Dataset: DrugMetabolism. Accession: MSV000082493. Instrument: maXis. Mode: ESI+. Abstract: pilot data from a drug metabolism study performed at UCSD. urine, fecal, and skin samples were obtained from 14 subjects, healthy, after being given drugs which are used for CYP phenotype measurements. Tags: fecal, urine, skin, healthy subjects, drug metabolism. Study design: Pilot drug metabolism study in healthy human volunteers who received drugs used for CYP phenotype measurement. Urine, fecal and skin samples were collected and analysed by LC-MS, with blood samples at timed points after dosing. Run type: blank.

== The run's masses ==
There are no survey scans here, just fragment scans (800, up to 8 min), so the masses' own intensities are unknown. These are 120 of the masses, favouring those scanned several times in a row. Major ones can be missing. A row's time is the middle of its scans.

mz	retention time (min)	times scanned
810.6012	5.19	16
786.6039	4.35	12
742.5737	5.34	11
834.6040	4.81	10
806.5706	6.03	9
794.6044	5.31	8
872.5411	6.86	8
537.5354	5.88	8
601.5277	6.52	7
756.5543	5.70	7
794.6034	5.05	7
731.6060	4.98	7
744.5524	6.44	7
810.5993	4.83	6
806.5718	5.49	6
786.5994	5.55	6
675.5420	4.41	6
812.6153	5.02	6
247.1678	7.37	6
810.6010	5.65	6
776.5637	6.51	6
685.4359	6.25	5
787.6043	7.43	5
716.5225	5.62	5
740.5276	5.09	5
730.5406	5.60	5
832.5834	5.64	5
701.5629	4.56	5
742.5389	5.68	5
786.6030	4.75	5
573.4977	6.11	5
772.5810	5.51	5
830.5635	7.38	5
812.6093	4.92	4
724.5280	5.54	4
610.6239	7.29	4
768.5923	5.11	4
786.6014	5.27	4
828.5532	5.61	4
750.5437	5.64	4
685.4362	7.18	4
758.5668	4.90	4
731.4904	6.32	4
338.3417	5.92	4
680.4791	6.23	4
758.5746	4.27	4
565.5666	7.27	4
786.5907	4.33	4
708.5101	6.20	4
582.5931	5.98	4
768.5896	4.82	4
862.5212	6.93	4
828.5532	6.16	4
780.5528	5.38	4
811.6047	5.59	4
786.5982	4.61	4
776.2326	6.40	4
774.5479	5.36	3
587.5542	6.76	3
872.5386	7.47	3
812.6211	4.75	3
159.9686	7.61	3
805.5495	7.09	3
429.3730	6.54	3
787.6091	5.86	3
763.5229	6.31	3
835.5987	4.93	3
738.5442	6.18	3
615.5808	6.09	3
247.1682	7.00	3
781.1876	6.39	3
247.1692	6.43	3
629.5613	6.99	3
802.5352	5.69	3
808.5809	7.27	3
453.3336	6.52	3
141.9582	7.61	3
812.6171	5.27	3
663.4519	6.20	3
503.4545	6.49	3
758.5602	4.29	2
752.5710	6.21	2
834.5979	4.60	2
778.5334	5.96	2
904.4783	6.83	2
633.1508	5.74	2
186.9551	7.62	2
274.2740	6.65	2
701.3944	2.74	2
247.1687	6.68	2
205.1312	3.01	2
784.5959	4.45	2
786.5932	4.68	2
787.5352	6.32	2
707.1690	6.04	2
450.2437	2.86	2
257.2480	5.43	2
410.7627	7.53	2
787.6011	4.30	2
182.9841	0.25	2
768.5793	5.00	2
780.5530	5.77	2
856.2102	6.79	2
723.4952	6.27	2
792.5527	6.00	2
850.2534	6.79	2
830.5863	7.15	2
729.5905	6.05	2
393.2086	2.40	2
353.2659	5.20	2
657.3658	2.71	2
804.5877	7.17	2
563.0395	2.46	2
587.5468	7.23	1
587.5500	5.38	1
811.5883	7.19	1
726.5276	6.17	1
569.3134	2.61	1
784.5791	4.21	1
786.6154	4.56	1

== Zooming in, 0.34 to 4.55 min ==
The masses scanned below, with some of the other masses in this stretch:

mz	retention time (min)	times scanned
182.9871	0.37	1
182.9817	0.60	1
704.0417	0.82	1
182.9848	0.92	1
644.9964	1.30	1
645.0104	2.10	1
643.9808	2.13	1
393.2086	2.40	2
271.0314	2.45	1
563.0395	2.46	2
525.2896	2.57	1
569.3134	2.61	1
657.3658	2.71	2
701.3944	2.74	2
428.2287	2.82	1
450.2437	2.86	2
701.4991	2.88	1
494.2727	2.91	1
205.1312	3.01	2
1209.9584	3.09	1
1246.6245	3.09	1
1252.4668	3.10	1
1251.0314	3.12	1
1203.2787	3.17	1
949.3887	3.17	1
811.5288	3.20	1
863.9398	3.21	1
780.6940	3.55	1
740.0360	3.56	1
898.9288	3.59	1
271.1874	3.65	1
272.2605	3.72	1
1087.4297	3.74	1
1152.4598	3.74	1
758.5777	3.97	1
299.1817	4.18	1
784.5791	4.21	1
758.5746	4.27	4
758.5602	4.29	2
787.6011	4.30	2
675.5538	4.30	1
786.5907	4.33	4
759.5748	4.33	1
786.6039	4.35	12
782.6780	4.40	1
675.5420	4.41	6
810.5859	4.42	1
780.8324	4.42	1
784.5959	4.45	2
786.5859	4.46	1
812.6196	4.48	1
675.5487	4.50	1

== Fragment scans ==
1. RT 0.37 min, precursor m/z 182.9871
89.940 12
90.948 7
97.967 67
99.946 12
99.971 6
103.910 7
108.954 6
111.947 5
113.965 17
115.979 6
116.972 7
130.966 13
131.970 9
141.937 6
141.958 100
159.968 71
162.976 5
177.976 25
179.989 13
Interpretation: Reads as inorganic or metal-containing ion. (p = 0.80)

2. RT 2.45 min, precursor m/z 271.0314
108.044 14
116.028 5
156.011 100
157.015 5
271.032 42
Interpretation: sulfamethizole, C9H10N4O2S2, [M+H]+, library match (level 2). SMILES Cc1nnc(NS(=O)(=O)c2ccc(N)cc2)s1. Belongs to Benzenoids / Benzene and substituted derivatives.
Peak formulas, by exact mass: 108.044 C6H6NO+; 116.028 C3H6N3S+; 156.011 C6H6NO2S+; 271.032 precursor

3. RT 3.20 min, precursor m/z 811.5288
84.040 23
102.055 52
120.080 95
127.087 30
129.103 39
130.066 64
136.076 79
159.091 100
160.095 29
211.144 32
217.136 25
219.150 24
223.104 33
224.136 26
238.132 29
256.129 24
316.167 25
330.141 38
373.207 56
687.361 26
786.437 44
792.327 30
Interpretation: Fragments with one fitting formula: 129.103 C6H13N2O+, 102.055 C4H8NO2+.

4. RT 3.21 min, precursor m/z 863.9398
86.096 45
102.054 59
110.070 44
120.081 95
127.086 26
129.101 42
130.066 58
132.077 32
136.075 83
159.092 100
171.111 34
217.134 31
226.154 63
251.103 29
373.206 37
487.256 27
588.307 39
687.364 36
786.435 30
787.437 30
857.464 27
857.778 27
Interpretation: Fragments with one fitting formula: 120.081 C8H10N+, 102.054 C4H8NO2+, 86.096 C5H12N+. Commonly read as 120.081 (phenylalanine immonium), 86.096 (leucine or isoleucine immonium), though other structures fit.

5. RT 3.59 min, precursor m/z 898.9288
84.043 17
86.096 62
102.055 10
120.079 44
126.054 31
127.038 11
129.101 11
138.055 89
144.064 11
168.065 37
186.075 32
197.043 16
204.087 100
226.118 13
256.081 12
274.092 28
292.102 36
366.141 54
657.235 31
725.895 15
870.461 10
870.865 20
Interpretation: Fragments with one fitting formula: 102.055 C4H8NO2+, 86.096 C5H12N+. Commonly read as 86.096 (leucine or isoleucine immonium), though other structures fit.

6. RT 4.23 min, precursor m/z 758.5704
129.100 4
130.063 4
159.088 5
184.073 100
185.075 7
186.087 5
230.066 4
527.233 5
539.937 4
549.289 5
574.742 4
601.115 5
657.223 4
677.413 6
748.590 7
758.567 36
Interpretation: PC 34:2, C42H80NO8P, [M+H]+; phosphatidylcholine by its class-specific fragments. Only the total of carbons and double bonds is known.
Peak formulas, by exact mass: 130.063 C9H8N+; 186.087 C5H17NO4P+; 758.567 precursor

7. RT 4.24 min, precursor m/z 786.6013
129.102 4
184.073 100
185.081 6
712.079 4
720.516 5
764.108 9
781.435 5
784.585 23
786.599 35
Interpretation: Lipid: PC 36:2 (C44H84NO8P, [M+H]+). Only the total of carbons and double bonds is known.

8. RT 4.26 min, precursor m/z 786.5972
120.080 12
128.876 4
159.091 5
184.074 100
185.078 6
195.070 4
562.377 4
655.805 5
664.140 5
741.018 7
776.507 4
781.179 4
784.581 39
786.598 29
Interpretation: Fragments are those of a phosphatidylcholine. Mass fits PC 36:2, C44H84NO8P, as [M+H]+.
Peak formulas, by exact mass: 120.080 C8H10N+; 786.598 precursor

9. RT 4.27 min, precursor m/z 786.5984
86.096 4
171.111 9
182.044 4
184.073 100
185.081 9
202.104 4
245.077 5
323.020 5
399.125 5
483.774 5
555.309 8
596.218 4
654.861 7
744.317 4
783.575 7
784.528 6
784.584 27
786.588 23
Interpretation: Level 3: PC 36:2 | C44H84NO8P | [M+H]+.
Peak formulas, by exact mass: 86.096 C5H12N+; 182.044 C8H8NO4+; 245.077 C7H18O7P+

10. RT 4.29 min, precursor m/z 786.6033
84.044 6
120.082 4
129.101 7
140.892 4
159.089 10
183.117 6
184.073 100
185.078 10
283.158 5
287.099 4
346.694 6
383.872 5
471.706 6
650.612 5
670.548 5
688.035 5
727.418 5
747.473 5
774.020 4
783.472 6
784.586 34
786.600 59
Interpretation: phosphatidylcholine; PC 36:2; C44H84NO8P; [M+H]+. Only the total of carbons and double bonds is known.
Peak formulas, by exact mass: 84.044 C4H6NO+; 183.117 C14H15+; 670.548 C39H77NO5P+; 786.600 precursor

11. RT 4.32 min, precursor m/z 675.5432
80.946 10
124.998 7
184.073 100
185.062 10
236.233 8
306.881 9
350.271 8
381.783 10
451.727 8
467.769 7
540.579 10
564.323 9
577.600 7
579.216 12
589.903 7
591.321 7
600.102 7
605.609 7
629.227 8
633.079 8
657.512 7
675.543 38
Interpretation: Fragments are those of a sphingomyelin. Mass fits SM 32:1;O2, C37H75N2O6P, as [M+H]+.

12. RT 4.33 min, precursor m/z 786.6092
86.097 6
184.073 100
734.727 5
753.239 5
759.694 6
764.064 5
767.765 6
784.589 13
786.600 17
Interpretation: Best ion formula, uncertain: C44H85NO8P+. (p = 0.83). Likely class: Glycerophospholipids. A better scan would help confirm this.
Peak formulas, by exact mass: 86.097 C5H12N+; 786.600 precursor

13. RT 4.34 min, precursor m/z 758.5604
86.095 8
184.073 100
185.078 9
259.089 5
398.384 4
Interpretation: C42H81NO8P+; most likely C42H80NO8P as [M+H]+. No structure assigned. A better scan would help confirm this. (p = 0.71).
Peak formulas, by exact mass: 86.095 C5H12N+

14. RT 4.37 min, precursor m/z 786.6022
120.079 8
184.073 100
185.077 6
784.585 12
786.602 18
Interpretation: Fragments are those of a phosphatidylcholine. Mass fits PC 36:2, C44H84NO8P, as [M+H]+. Only the total of carbons and double bonds is known.
Peak formulas, by exact mass: 120.079 C8H10N+; 786.602 precursor

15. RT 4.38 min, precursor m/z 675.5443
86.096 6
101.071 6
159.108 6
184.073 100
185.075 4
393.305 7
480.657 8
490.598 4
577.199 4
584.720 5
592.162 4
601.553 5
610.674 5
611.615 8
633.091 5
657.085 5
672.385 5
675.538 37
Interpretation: Level 3: SM 32:1;O2 | C37H75N2O6P | [M+H]+.
Peak formulas, by exact mass: 86.096 C5H12N+; 101.071 C4H9N2O+; 675.538 precursor

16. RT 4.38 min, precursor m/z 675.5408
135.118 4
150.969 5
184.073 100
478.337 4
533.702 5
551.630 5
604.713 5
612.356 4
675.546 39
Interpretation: Lipid: SM 32:1;O2 (C37H75N2O6P, [M+H]+).
Peak formulas, by exact mass: 135.118 C10H15+; 675.546 precursor

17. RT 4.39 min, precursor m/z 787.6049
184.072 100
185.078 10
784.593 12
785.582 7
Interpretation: Composition C44H85NO8P+; not identified further. (p = 0.95) Likely class: Glycerophospholipids. The selected precursor is its M+1 isotope peak.

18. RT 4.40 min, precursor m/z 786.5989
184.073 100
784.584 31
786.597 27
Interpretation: Level 3: PC 36:2 | C44H84NO8P | [M+H]+. Only the total of carbons and double bonds is known.

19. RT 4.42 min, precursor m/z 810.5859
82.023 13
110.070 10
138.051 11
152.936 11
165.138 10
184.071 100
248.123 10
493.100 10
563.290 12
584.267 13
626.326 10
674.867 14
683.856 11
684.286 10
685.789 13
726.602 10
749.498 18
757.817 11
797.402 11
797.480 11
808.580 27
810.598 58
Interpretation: Fragments with one fitting formula: 165.138 C10H17N2+.

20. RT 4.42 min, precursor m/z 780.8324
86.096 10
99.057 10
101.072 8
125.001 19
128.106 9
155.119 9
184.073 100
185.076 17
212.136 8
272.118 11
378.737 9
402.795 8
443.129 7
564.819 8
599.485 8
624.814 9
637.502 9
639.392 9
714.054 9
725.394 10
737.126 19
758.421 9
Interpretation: Fragments with one fitting formula: 155.119 C8H15N2O+, 101.072 C4H9N2O+, 86.096 C5H12N+.

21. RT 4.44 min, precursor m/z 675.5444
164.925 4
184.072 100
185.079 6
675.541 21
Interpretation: Level 3: SM 32:1;O2 | C37H75N2O6P | [M+H]+.

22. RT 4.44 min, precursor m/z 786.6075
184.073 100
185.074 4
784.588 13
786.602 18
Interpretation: Composition C44H85NO8P+; not identified further. (p = 0.91) Likely class: Glycerophospholipids. A better scan would help confirm this.

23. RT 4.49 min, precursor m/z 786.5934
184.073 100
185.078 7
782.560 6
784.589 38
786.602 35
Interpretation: Composition C44H85NO8P+; not identified further. (p = 0.97) Likely class: Glycerophospholipids. A better scan would help confirm this.

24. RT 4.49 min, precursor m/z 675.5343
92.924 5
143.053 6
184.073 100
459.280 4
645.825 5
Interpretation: Ranked ion formulas (unconfirmed): C37H75N2O6S+, score 0.08.

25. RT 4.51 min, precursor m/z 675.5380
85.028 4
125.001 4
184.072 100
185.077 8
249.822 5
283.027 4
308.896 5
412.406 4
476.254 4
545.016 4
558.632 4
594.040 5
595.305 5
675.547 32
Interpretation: Probably SM 32:1;O2, C37H75N2O6P, as [M+H]+. (p = 0.79).
Peak formulas, by exact mass: 85.028 C4H5O2+; 675.547 precursor

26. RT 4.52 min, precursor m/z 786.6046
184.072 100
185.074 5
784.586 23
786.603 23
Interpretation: Fragments are those of a phosphatidylcholine. Mass fits PC 36:2, C44H84NO8P, as [M+H]+.

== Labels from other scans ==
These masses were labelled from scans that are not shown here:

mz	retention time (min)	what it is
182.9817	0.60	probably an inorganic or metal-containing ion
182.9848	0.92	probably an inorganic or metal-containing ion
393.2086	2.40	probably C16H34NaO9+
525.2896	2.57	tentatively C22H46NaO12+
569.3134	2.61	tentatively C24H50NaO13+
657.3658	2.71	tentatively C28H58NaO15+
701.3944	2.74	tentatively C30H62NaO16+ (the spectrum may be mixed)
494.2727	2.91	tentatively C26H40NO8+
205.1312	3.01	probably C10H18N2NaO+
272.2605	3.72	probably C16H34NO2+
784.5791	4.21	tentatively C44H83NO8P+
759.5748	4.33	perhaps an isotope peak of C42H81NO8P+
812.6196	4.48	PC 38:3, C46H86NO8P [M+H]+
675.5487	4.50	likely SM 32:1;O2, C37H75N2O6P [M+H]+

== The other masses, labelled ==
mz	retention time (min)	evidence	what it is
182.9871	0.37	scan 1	probably an inorganic or metal-containing ion
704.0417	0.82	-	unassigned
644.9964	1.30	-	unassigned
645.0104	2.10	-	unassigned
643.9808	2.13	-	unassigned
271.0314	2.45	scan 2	putatively sulfamethizole, C9H10N4O2S2 [M+H]+, often an added standard
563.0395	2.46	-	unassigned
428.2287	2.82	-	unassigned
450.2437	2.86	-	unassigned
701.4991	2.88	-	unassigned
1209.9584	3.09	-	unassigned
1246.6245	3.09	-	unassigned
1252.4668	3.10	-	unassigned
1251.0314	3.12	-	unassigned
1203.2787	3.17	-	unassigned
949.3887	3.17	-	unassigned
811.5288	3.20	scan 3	unassigned
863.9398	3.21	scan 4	unassigned
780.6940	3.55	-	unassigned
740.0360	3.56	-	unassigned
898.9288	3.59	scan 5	unassigned
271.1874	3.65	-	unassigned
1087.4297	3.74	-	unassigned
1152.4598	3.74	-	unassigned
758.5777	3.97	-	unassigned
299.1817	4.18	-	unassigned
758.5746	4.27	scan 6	PC 34:2, C42H80NO8P [M+H]+
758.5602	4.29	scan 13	probably C42H80NO8P [M+H]+
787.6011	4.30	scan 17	perhaps an isotope peak of C44H85NO8P+
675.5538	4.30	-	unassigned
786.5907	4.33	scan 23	probably C44H85NO8P+
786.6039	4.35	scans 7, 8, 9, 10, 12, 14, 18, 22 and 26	PC 36:2, C44H84NO8P [M+H]+
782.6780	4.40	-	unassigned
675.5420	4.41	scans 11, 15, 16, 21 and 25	SM 32:1;O2, C37H75N2O6P [M+H]+
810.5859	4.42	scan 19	unassigned
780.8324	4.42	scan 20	unassigned
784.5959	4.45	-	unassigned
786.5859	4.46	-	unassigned